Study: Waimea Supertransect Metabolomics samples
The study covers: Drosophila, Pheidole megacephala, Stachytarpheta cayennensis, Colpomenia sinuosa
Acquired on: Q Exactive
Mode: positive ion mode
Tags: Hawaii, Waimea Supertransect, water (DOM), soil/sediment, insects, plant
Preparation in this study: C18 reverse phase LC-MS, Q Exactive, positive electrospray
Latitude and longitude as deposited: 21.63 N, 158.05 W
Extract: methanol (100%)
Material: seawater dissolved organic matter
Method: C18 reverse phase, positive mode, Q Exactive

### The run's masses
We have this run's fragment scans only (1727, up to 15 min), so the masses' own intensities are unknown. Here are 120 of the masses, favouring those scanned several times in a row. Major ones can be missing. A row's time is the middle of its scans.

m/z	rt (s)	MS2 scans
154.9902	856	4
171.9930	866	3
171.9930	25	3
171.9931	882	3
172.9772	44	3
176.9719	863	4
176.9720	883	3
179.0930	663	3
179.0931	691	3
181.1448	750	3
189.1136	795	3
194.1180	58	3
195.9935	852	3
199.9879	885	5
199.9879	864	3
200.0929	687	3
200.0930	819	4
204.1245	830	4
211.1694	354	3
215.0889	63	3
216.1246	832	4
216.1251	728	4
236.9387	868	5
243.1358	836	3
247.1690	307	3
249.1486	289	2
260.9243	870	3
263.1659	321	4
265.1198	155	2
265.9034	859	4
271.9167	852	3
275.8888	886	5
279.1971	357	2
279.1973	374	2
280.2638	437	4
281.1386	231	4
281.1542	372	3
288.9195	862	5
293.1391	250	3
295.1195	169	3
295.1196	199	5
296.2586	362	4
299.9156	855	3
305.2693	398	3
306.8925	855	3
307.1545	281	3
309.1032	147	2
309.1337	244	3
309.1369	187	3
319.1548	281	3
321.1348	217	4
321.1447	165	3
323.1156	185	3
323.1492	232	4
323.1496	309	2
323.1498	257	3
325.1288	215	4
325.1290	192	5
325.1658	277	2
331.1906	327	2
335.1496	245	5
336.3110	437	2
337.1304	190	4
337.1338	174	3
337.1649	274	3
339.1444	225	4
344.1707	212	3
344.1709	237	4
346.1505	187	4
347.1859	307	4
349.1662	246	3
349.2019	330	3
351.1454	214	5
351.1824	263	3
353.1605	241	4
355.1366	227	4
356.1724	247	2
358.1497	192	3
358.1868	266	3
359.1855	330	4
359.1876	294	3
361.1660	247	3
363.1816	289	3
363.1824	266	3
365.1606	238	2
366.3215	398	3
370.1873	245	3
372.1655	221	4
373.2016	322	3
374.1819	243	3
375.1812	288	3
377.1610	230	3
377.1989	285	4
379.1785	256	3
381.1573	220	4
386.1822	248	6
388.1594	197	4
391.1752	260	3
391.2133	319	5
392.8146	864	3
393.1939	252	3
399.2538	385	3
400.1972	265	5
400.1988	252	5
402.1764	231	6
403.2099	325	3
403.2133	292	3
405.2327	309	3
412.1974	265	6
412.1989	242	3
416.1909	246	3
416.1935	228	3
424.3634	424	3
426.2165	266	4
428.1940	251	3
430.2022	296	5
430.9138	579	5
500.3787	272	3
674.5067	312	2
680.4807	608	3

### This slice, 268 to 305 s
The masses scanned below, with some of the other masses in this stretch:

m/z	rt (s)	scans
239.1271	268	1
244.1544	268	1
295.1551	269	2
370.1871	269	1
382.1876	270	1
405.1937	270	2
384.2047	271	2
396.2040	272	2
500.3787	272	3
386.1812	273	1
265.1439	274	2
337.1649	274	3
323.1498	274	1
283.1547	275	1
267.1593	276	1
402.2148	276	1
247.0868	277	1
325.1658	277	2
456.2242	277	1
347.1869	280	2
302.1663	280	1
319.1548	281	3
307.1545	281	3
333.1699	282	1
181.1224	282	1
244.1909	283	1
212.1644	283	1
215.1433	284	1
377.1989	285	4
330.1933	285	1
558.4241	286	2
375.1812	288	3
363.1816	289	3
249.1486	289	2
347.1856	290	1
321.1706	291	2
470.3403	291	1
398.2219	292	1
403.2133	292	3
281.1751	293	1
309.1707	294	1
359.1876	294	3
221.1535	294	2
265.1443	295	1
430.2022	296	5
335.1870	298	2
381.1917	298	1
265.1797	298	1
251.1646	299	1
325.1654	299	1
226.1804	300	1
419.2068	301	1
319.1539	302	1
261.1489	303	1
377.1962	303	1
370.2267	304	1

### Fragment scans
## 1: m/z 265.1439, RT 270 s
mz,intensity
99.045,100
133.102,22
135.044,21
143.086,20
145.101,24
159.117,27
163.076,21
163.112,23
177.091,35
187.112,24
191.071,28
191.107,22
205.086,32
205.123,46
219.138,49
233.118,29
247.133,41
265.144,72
Composition C15H21O4+; not identified further.
Peaks:
99.045 C5H7O2+ (loss of C10H14O2)
133.102 C10H13+ (loss of C5H8O4)
135.044 C8H7O2+ (loss of C7H14O2)
143.086 C11H11+ (loss of C4H10O4)
145.101 C11H13+ (loss of C4H8O4)
159.117 C12H15+ (loss of C3H6O4)
163.076 C10H11O2+ (loss of C5H10O2)
163.112 C11H15O+ (loss of C4H6O3)
177.091 C11H13O2+ (loss of C4H8O2)
187.112 C13H15O+ (loss of C2H6O3)
191.071 C11H11O3+ (loss of C4H10O)
191.107 C12H15O2+ (loss of C3H6O2)
205.086 C12H13O3+ (loss of C3H8O)
205.123 C13H17O2+ (loss of C2H4O2)
219.138 C14H19O2+ (loss of CH2O2)
233.118 C14H17O3+ (loss of CH4O)
247.133 C15H19O3+ (loss of H2O)
265.144 C15H21O4+ precursor

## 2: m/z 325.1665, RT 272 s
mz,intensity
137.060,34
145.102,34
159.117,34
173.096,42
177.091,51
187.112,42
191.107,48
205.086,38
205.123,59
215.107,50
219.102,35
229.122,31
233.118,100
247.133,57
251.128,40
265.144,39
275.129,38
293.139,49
Likely formula C17H24O6 ([M+H]+, ion C17H25O6+).
Peaks:
137.060 C8H9O2+ (loss of C9H16O4)
145.102 C11H13+ (loss of C6H12O6)
159.117 C12H15+ (loss of C5H10O6)
173.096 C12H13O+ (loss of C5H12O5)
177.091 C11H13O2+ (loss of C6H12O4)
187.112 C13H15O+ (loss of C4H10O5)
191.107 C12H15O2+ (loss of C5H10O4)
205.086 C12H13O3+ (loss of C5H12O3)
205.123 C13H17O2+ (loss of C4H8O4)
215.107 C14H15O2+
219.102 C13H15O3+ (loss of C4H10O3)
229.122 C15H17O2+
233.118 C14H17O3+ (loss of C3H8O3)
247.133 C15H19O3+ (loss of C2H6O3)
251.128 C14H19O4+ (loss of C3H6O2)
265.144 C15H21O4+ (loss of C2H4O2)
275.129 C16H19O4+
293.139 C16H21O5+ (loss of CH4O)

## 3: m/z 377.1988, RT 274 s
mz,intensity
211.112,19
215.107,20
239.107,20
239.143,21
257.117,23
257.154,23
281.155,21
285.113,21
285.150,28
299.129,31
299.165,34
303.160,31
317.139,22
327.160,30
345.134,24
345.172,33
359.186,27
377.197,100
Likely formula C21H28O6 ([M+H]+, ion C21H29O6+).
Peaks:
211.112 C15H15O+ (loss of C6H14O5)
215.107 C14H15O2+ (loss of C7H14O4)
239.143 C17H19O+ (loss of C4H10O5)
257.117 C16H17O3+ (loss of C5H12O3)
257.154 C17H21O2+ (loss of C4H8O4)
281.155 C19H21O2+
285.150 C18H21O3+ (loss of C3H8O3)
299.129 C18H19O4+
299.165 C19H23O3+ (loss of C2H6O3)
303.160 C18H23O4+ (loss of C3H6O2)
317.139 C18H21O5+ (loss of C3H8O)
327.160 C20H23O4+
345.172 C20H25O5+ (loss of CH4O)
359.186 C21H27O5+ (loss of H2O)
377.197 C21H29O6+ precursor

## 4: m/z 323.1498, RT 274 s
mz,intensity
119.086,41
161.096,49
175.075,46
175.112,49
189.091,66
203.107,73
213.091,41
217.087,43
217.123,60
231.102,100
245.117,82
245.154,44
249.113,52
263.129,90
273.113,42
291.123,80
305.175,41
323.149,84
Composition C17H23O6+; not identified further.
Peaks:
119.086 C9H11+
161.096 C11H13O+ (loss of C6H10O5)
175.075 C11H11O2+ (loss of C6H12O4)
175.112 C12H15O+ (loss of C5H8O5)
189.091 C12H13O2+ (loss of C5H10O4)
203.107 C13H15O2+ (loss of C4H8O4)
213.091 C14H13O2+
217.087 C13H13O3+ (loss of C4H10O3)
217.123 C14H17O2+ (loss of C3H6O4)
231.102 C14H15O3+ (loss of C3H8O3)
245.117 C15H17O3+ (loss of C2H6O3)
245.154 C16H21O2+ (loss of CH2O4)
249.113 C14H17O4+ (loss of C3H6O2)
263.129 C15H19O4+ (loss of C2H4O2)
273.113 C16H17O4+
291.123 C16H19O5+ (loss of CH4O)
323.149 C17H23O6+ precursor

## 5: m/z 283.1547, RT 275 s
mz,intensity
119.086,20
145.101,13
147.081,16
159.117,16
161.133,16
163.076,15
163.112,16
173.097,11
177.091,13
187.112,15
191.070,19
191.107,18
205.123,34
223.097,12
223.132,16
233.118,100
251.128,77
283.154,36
Likely formula C15H22O5 ([M+H]+, ion C15H23O5+).
Peaks:
119.086 C9H11+ (loss of C6H12O5)
145.101 C11H13+ (loss of C4H10O5)
147.081 C10H11O+ (loss of C5H12O4)
159.117 C12H15+ (loss of C3H8O5)
161.133 C12H17+ (loss of C3H6O5)
163.076 C10H11O2+ (loss of C5H12O3)
163.112 C11H15O+ (loss of C4H8O4)
173.097 C12H13O+
177.091 C11H13O2+ (loss of C4H10O3)
187.112 C13H15O+
191.107 C12H15O2+ (loss of C3H8O3)
205.123 C13H17O2+ (loss of C2H6O3)
223.097 C12H15O4+ (loss of C3H8O)
233.118 C14H17O3+
251.128 C14H19O4+ (loss of CH4O)
283.154 C15H23O5+ precursor

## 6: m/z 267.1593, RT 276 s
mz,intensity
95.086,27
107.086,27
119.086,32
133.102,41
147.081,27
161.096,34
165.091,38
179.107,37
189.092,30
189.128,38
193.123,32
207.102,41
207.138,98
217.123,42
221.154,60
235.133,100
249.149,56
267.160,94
Composition C15H23O4+; not identified further.
Peaks:
95.086 C7H11+ (loss of C8H12O4)
107.086 C8H11+ (loss of C7H12O4)
119.086 C9H11+ (loss of C6H12O4)
133.102 C10H13+ (loss of C5H10O4)
147.081 C10H11O+ (loss of C5H12O3)
161.096 C11H13O+ (loss of C4H10O3)
165.091 C10H13O2+ (loss of C5H10O2)
179.107 C11H15O2+ (loss of C4H8O2)
189.092 C12H13O2+
189.128 C13H17O+ (loss of C2H6O3)
193.123 C12H17O2+ (loss of C3H6O2)
207.102 C12H15O3+ (loss of C3H8O)
207.138 C13H19O2+ (loss of C2H4O2)
217.123 C14H17O2+
221.154 C14H21O2+ (loss of CH2O2)
235.133 C14H19O3+ (loss of CH4O)
249.149 C15H21O3+ (loss of H2O)
267.160 C15H23O4+ precursor

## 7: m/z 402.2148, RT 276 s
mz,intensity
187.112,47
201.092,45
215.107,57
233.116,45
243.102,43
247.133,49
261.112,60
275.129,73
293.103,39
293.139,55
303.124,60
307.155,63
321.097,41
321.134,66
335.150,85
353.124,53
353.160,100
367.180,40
Likely formula C19H28O8 ([M+NH4]+, ion C19H32NO8+).
Peaks:
187.112 C13H15O+
201.092 C13H13O2+
215.107 C14H15O2+
275.129 C16H19O4+
293.139 C16H21O5+
303.124 C17H19O5+
307.155 C17H23O5+
321.134 C17H21O6+
335.150 C18H23O6+
353.160 C18H25O7+

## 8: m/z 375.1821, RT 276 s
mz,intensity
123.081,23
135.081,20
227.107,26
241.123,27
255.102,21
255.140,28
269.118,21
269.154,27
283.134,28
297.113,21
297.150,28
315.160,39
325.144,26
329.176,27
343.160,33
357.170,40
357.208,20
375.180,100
Likely formula C21H26O6 ([M+H]+, ion C21H27O6+).
Peaks:
123.081 C8H11O+
135.081 C9H11O+
227.107 C15H15O2+ (loss of C6H12O4)
241.123 C16H17O2+ (loss of C5H10O4)
255.102 C16H15O3+ (loss of C5H12O3)
255.140 C17H19O2+ (loss of C4H8O4)
269.118 C17H17O3+ (loss of C4H10O3)
269.154 C18H21O2+ (loss of C3H6O4)
283.134 C18H19O3+ (loss of C3H8O3)
297.113 C18H17O4+
297.150 C19H21O3+ (loss of C2H6O3)
315.160 C19H23O4+ (loss of C2H4O2)
325.144 C20H21O4+
329.176 C20H25O4+ (loss of CH2O2)
357.170 C21H25O5+ (loss of H2O)
375.180 C21H27O6+ precursor

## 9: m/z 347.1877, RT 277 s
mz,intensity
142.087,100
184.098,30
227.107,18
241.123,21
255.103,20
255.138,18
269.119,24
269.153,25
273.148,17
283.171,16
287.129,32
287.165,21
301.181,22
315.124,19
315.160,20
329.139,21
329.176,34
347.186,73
Composition C20H27O5+; not identified further. A better scan would help confirm this.
Peaks:
227.107 C15H15O2+ (loss of C5H12O3)
241.123 C16H17O2+ (loss of C4H10O3)
255.138 C17H19O2+ (loss of C3H8O3)
269.119 C17H17O3+
273.148 C17H21O3+ (loss of C3H6O2)
283.171 C19H23O2+ (loss of CH2O2 + H2O)
287.129 C17H19O4+ (loss of C3H8O)
287.165 C18H23O3+ (loss of C2H4O2)
301.181 C19H25O3+ (loss of CH2O2)
315.160 C19H23O4+ (loss of CH4O)
329.176 C20H25O4+ (loss of H2O)
347.186 C20H27O5+ precursor

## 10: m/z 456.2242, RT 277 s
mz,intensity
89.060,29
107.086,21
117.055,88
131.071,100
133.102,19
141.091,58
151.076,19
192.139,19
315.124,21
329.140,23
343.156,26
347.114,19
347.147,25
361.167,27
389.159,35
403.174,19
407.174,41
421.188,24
Best ion formula, uncertain: C22H34NO9+.
Peaks:
89.060 C4H9O2+
107.086 C8H11+
117.055 C5H9O3+
131.071 C6H11O3+
133.102 C10H13+
141.091 C8H13O2+
151.076 C9H11O2+
192.139 C12H18NO+
329.140 C19H21O5+
343.156 C20H23O5+
361.167 C20H25O6+
407.174 C21H27O8+
421.188 C22H29O8+ (loss of H2O + NH3)

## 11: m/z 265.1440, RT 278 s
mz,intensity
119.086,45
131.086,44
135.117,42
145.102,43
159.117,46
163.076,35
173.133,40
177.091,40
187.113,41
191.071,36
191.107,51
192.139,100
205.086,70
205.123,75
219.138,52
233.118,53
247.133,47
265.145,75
Appears at about the same time as scan 5, and together they fit one molecule, C15H22O5, as [M+H]+ there and [M+H-H2O]+ here. The ion is then C15H21O4+.
Peaks:
119.086 C9H11+ (loss of C6H10O4)
131.086 C10H11+ (loss of C5H10O4)
135.117 C10H15+ (loss of C5H6O4)
145.102 C11H13+ (loss of C4H8O4)
159.117 C12H15+ (loss of C3H6O4)
163.076 C10H11O2+ (loss of C5H10O2)
173.133 C13H17+ (loss of C2H4O4)
177.091 C11H13O2+ (loss of C4H8O2)
187.113 C13H15O+ (loss of C2H6O3)
191.071 C11H11O3+ (loss of C4H10O)
191.107 C12H15O2+ (loss of C3H6O2)
205.086 C12H13O3+ (loss of C3H8O)
205.123 C13H17O2+ (loss of C2H4O2)
219.138 C14H19O2+ (loss of CH2O2)
233.118 C14H17O3+ (loss of CH4O)
247.133 C15H19O3+ (loss of H2O)
265.145 C15H21O4+ precursor
Candidates, with the chance of each:
0.16 artemisinin, CC1CCC2C(C)C(=O)OC3OC4(C)CCC1C32OO4 as [M+H-H2O]+
0.07 pentalenolactone D, CC1C(=O)OCC2C(C(=O)O)=CC3CC(C)(C)CC312 as [M+H]+
0.04 CC(C(=O)O)=C1CCC2(C)CCC(=O)C(C)C2C1=O as [M+H]+
0.73 other

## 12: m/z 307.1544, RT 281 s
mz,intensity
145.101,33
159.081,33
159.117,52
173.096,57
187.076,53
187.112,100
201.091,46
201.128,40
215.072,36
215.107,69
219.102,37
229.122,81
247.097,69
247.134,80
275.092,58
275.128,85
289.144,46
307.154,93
Comes out with scan 2, and the two masses fit one molecule, C17H24O6, as [M+H]+ there and [M+H-H2O]+ here. That would make the ion C17H23O5+.
Peaks:
145.101 C11H13+ (loss of C6H10O5)
159.081 C11H11O+ (loss of C6H12O4)
159.117 C12H15+ (loss of C5H8O5)
173.096 C12H13O+ (loss of C5H10O4)
187.076 C12H11O2+ (loss of C5H12O3)
187.112 C13H15O+ (loss of C4H8O4)
201.091 C13H13O2+ (loss of C4H10O3)
201.128 C14H17O+ (loss of C3H6O4)
215.107 C14H15O2+ (loss of C3H8O3)
219.102 C13H15O3+ (loss of C4H8O2)
229.122 C15H17O2+ (loss of C2H6O3)
247.097 C14H15O4+ (loss of C3H8O)
247.134 C15H19O3+ (loss of C2H4O2)
275.128 C16H19O4+ (loss of CH4O)
289.144 C17H21O4+ (loss of H2O)
307.154 C17H23O5+ precursor

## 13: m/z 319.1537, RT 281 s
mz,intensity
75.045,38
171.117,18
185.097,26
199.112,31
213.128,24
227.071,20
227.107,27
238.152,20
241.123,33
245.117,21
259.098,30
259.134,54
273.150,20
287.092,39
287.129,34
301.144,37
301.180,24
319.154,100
Composition C18H23O5+; not identified further.
Peaks:
75.045 C3H7O2+
171.117 C13H15+ (loss of C5H8O5)
185.097 C13H13O+ (loss of C5H10O4)
199.112 C14H15O+ (loss of C4H8O4)
213.128 C15H17O+ (loss of C3H6O4)
227.107 C15H15O2+ (loss of C3H8O3)
241.123 C16H17O2+ (loss of C2H6O3)
245.117 C15H17O3+ (loss of C3H6O2)
259.098 C15H15O4+ (loss of C3H8O)
259.134 C16H19O3+ (loss of C2H4O2)
273.150 C17H21O3+ (loss of CH2O2)
287.129 C17H19O4+ (loss of CH4O)
301.144 C18H21O4+ (loss of H2O)
319.154 C18H23O5+ precursor

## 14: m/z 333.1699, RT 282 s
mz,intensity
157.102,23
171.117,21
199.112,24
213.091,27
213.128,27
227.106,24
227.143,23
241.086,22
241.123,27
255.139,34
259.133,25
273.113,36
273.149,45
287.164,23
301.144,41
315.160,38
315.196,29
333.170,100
Composition C19H25O5+; not identified further.
Peaks:
157.102 C12H13+ (loss of C7H12O5)
171.117 C13H15+ (loss of C6H10O5)
199.112 C14H15O+ (loss of C5H10O4)
213.091 C14H13O2+ (loss of C5H12O3)
213.128 C15H17O+ (loss of C4H8O4)
227.106 C15H15O2+ (loss of C4H10O3)
241.123 C16H17O2+ (loss of C3H8O3)
255.139 C17H19O2+ (loss of C2H6O3)
259.133 C16H19O3+ (loss of C3H6O2)
273.113 C16H17O4+ (loss of C3H8O)
273.149 C17H21O3+ (loss of C2H4O2)
287.164 C18H23O3+ (loss of CH2O2)
301.144 C18H21O4+ (loss of CH4O)
315.160 C19H23O4+ (loss of H2O)
333.170 C19H25O5+ precursor

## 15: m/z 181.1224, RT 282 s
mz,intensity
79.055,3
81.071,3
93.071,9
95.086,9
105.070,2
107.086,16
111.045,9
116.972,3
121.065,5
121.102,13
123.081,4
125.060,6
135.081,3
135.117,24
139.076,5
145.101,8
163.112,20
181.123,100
[M+H]+ of Dihydroactinidiolide (C11H16O2); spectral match. CC1(C)CCCC2(C)OC(=O)C=C12 A positional isomer or stereoisomer could give the same spectrum.
Peaks:
79.055 C6H7+ (loss of C5H10O2)
81.071 C6H9+ (loss of C5H8O2)
93.071 C7H9+ (loss of C4H8O2)
95.086 C7H11+ (loss of C4H6O2)
105.070 C8H9+ (loss of C3H8O2)
107.086 C8H11+ (loss of C3H6O2)
111.045 C6H7O2+ (loss of C5H10)
121.065 C8H9O+ (loss of C3H8O)
121.102 C9H13+ (loss of C2H4O2)
123.081 C8H11O+ (loss of C3H6O)
125.060 C7H9O2+ (loss of C4H8)
135.117 C10H15+ (loss of CH2O2)
139.076 C8H11O2+ (loss of C3H6)
145.101 C11H13+ (loss of 2 H2O)
163.112 C11H15O+ (loss of H2O)
181.123 C11H17O2+ precursor

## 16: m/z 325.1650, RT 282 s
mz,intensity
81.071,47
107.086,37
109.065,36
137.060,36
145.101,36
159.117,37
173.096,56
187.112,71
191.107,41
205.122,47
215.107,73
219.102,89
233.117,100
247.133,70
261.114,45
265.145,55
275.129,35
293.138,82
Likely formula C17H24O6 ([M+H]+, ion C17H25O6+).
Peaks:
81.071 C6H9+
107.086 C8H11+
109.065 C7H9O+
137.060 C8H9O2+ (loss of C9H16O4)
145.101 C11H13+ (loss of C6H12O6)
159.117 C12H15+ (loss of C5H10O6)
173.096 C12H13O+ (loss of C5H12O5)
187.112 C13H15O+ (loss of C4H10O5)
191.107 C12H15O2+ (loss of C5H10O4)
205.122 C13H17O2+ (loss of C4H8O4)
215.107 C14H15O2+
219.102 C13H15O3+ (loss of C4H10O3)
233.117 C14H17O3+ (loss of C3H8O3)
247.133 C15H19O3+ (loss of C2H6O3)
261.114 C15H17O4+
265.145 C15H21O4+ (loss of C2H4O2)
275.129 C16H19O4+
293.138 C16H21O5+ (loss of CH4O)

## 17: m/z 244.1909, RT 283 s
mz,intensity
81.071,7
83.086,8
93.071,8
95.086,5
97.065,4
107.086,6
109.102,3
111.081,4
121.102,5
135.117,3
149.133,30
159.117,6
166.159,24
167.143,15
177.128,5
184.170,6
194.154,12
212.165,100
Likely formula C13H25NO3 ([M+H]+, ion C13H26NO3+). Class: Fatty Acyls.
Peaks:
81.071 C6H9+ (loss of C7H17NO3)
83.086 C6H11+ (loss of C7H15NO3)
93.071 C7H9+
95.086 C7H11+ (loss of C6H15NO3)
97.065 C6H9O+ (loss of C7H17NO2)
107.086 C8H11+
121.102 C9H13+
149.133 C11H17+
159.117 C12H15+
166.159 C11H20N+ (loss of C2H6O3)
167.143 C11H19O+ (loss of C2H7NO2)
177.128 C12H17O+
184.170 C11H22NO+ (loss of C2H4O2)
194.154 C12H20NO+
212.165 C12H22NO2+ (loss of CH4O)

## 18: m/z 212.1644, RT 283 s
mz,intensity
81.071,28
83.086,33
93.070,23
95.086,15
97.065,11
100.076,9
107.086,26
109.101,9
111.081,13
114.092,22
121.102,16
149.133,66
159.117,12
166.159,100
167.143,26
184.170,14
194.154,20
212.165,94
Composition C12H22NO2+; not identified further.
Peaks:
81.071 C6H9+ (loss of C6H13NO2)
83.086 C6H11+ (loss of C6H11NO2)
93.070 C7H9+ (loss of C5H13NO2)
95.086 C7H11+ (loss of C5H11NO2)
97.065 C6H9O+ (loss of C6H13NO)
100.076 C5H10NO+ (loss of C7H12O)
107.086 C8H11+ (loss of C4H11NO2)
109.101 C8H13+ (loss of C4H9NO2)
111.081 C7H11O+ (loss of C5H11NO)
114.092 C6H12NO+ (loss of C6H10O)
121.102 C9H13+ (loss of C3H9NO2)
149.133 C11H17+ (loss of CH5NO2)
159.117 C12H15+ (loss of 2 H2O + NH3)
166.159 C11H20N+ (loss of CH2O2)
167.143 C11H19O+ (loss of CH3NO)
184.170 C11H22NO+ (loss of CO)
194.154 C12H20NO+ (loss of H2O)
212.165 C12H22NO2+ precursor

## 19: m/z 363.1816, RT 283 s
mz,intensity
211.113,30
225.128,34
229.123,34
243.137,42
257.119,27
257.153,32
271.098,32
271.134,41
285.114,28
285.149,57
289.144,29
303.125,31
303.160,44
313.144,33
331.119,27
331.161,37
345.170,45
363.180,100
Likely formula C20H26O6 ([M+H]+, ion C20H27O6+).
Peaks:
211.113 C15H15O+ (loss of C5H12O5)
225.128 C16H17O+ (loss of C4H10O5)
229.123 C15H17O2+ (loss of C5H10O4)
257.119 C16H17O3+ (loss of C4H10O3)
257.153 C17H21O2+ (loss of C3H6O4)
271.134 C17H19O3+ (loss of C3H8O3)
285.114 C17H17O4+
285.149 C18H21O3+ (loss of C2H6O3)
289.144 C17H21O4+ (loss of C3H6O2)
303.125 C17H19O5+ (loss of C3H8O)
303.160 C18H23O4+ (loss of C2H4O2)
313.144 C19H21O4+
345.170 C20H25O5+ (loss of H2O)
363.180 C20H27O6+ precursor

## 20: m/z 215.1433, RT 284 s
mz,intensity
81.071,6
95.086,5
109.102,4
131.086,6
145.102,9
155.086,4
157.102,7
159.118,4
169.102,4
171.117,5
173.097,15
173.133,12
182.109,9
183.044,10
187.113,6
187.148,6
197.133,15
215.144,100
Composition C15H19O+; not identified further. Class: Prenol lipids.
Peaks:
81.071 C6H9+ (loss of C9H10O)
95.086 C7H11+ (loss of C8H8O)
109.102 C8H13+ (loss of C7H6O)
131.086 C10H11+ (loss of C5H8O)
145.102 C11H13+ (loss of C4H6O)
155.086 C12H11+ (loss of C3H8O)
157.102 C12H13+ (loss of C3H6O)
159.118 C12H15+ (loss of C3H4O)
169.102 C13H13+ (loss of C2H6O)
171.117 C13H15+ (loss of C2H4O)
173.097 C12H13O+ (loss of C3H6)
173.133 C13H17+ (loss of C2H2O)
182.109 C14H14+•
187.113 C13H15O+ (loss of C2H4)
187.148 C14H19+ (loss of CO)
197.133 C15H17+ (loss of H2O)
215.144 C15H19O+ precursor

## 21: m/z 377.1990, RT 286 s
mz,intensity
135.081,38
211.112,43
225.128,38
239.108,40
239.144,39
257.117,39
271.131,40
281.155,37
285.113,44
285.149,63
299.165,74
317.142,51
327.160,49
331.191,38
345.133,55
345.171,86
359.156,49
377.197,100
Best ion formula, uncertain: C21H29O6+.
Peaks:
135.081 C9H11O+
211.112 C15H15O+ (loss of C6H14O5)
225.128 C16H17O+ (loss of C5H12O5)
239.144 C17H19O+ (loss of C4H10O5)
257.117 C16H17O3+ (loss of C5H12O3)
281.155 C19H21O2+
285.149 C18H21O3+ (loss of C3H8O3)
299.165 C19H23O3+ (loss of C2H6O3)
327.160 C20H23O4+
331.191 C20H27O4+ (loss of CH2O2)
345.171 C20H25O5+ (loss of CH4O)
377.197 C21H29O6+ precursor

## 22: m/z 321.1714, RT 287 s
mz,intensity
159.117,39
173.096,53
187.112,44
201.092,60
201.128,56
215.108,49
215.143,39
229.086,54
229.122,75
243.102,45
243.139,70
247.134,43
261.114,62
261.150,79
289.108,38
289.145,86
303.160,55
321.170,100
Likely formula C18H24O5 ([M+H]+, ion C18H25O5+).
Peaks:
159.117 C12H15+ (loss of C6H10O5)
173.096 C12H13O+ (loss of C6H12O4)
187.112 C13H15O+ (loss of C5H10O4)
201.092 C13H13O2+ (loss of C5H12O3)
201.128 C14H17O+ (loss of C4H8O4)
215.108 C14H15O2+ (loss of C4H10O3)
215.143 C15H19O+ (loss of C3H6O4)
229.122 C15H17O2+ (loss of C3H8O3)
243.102 C15H15O3+
243.139 C16H19O2+ (loss of C2H6O3)
247.134 C15H19O3+ (loss of C3H6O2)
261.114 C15H17O4+ (loss of C3H8O)
261.150 C16H21O3+ (loss of C2H4O2)
289.145 C17H21O4+ (loss of CH4O)
303.160 C18H23O4+ (loss of H2O)
321.170 C18H25O5+ precursor

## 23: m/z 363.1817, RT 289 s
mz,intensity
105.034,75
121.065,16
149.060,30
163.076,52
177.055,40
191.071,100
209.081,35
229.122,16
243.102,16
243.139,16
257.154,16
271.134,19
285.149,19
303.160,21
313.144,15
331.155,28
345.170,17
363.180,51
Likely formula C20H26O6 ([M+H]+, ion C20H27O6+).
Peaks:
105.034 C7H5O+
121.065 C8H9O+
149.060 C9H9O2+
163.076 C10H11O2+
177.055 C10H9O3+ (loss of C10H18O3)
191.071 C11H11O3+ (loss of C9H16O3)
209.081 C11H13O4+ (loss of C9H14O2)
229.122 C15H17O2+ (loss of C5H10O4)
243.102 C15H15O3+ (loss of C5H12O3)
243.139 C16H19O2+ (loss of C4H8O4)
257.154 C17H21O2+ (loss of C3H6O4)
271.134 C17H19O3+ (loss of C3H8O3)
285.149 C18H21O3+ (loss of C2H6O3)
303.160 C18H23O4+ (loss of C2H4O2)
313.144 C19H21O4+
331.155 C19H23O5+ (loss of CH4O)
345.170 C20H25O5+ (loss of H2O)
363.180 C20H27O6+ precursor

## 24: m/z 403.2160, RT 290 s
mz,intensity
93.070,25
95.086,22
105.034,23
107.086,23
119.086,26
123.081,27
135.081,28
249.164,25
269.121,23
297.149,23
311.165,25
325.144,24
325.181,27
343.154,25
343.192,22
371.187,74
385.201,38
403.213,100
Fragments with one fitting formula: 119.086 C9H11+, 107.086 C8H11+, 95.086 C7H11+, 93.070 C7H9+.

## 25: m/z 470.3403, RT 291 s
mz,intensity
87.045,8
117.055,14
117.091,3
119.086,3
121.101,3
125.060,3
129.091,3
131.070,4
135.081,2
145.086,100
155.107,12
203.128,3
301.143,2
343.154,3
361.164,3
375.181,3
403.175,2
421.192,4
Fragments with one fitting formula: 117.055 C5H9O3+, 87.045 C4H7O2+. Formula candidates: C26H49NO4P+ 0.20.

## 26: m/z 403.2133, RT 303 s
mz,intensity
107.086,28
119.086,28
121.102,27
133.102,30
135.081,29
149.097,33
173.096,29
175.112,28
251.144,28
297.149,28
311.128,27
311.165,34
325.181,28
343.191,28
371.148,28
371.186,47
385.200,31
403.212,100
Likely formula C23H30O6 ([M+H]+, ion C23H31O6+).
Peaks:
107.086 C8H11+
119.086 C9H11+
121.102 C9H13+
133.102 C10H13+
135.081 C9H11O+
149.097 C10H13O+
173.096 C12H13O+
175.112 C12H15O+
251.144 C18H19O+ (loss of C5H12O5)
297.149 C19H21O3+ (loss of C4H10O3)
311.165 C20H23O3+ (loss of C3H8O3)
325.181 C21H25O3+ (loss of C2H6O3)
343.191 C21H27O4+ (loss of C2H4O2)
371.186 C22H27O5+ (loss of CH4O)
403.212 C23H31O6+ precursor

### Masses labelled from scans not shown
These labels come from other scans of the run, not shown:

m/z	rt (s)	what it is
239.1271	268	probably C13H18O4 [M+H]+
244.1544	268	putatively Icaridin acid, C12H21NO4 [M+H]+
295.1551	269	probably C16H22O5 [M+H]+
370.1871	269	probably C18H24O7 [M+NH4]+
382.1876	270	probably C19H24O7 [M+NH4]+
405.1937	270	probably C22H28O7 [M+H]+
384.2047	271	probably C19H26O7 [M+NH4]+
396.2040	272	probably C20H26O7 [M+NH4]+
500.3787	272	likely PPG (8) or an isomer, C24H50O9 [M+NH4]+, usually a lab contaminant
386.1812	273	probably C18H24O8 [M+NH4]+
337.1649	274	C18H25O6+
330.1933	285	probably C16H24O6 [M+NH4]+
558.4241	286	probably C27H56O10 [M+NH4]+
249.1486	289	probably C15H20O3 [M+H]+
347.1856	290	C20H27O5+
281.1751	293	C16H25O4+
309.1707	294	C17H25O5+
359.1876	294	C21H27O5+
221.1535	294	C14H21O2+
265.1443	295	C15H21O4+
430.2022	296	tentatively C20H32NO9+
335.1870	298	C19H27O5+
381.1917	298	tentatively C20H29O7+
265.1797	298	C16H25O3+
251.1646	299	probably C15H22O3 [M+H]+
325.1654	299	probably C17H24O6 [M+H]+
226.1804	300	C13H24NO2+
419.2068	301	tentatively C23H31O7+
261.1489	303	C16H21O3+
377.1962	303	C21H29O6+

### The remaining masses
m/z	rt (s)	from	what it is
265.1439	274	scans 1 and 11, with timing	probably [M+H-H2O]+ of the molecule that gives 283.1547 (C15H22O5)
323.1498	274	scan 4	C17H23O6+
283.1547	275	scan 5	probably C15H22O5 [M+H]+
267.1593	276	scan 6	C15H23O4+
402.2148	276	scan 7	probably C19H28O8 [M+NH4]+
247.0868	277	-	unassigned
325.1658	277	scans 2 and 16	probably C17H24O6 [M+H]+
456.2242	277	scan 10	tentatively C22H34NO9+
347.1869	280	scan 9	probably C20H27O5+
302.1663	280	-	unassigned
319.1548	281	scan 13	C18H23O5+
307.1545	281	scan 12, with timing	probably [M+H-H2O]+ of the molecule that gives 325.1658 (C17H24O6)
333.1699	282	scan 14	C19H25O5+
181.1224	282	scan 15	putatively Dihydroactinidiolide, C11H16O2 [M+H]+
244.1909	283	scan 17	probably C13H25NO3 [M+H]+
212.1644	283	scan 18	C12H22NO2+
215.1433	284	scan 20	C15H19O+
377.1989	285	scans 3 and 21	probably C21H28O6 [M+H]+
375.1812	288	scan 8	probably C21H26O6 [M+H]+
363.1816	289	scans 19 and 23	probably C20H26O6 [M+H]+
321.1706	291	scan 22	probably C18H24O5 [M+H]+
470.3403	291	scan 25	unassigned
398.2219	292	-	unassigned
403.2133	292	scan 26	probably C23H30O6 [M+H]+
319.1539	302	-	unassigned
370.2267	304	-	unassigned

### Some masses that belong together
- At 275 s, 2 masses probably come from one molecule, C15H22O5: 283.1547 [M+H]+ and 265.1439 [M+H-H2O]+.
- At 277 s, 2 masses probably come from one molecule, C17H24O6: 325.1658 [M+H]+ and 307.1545 [M+H-H2O]+.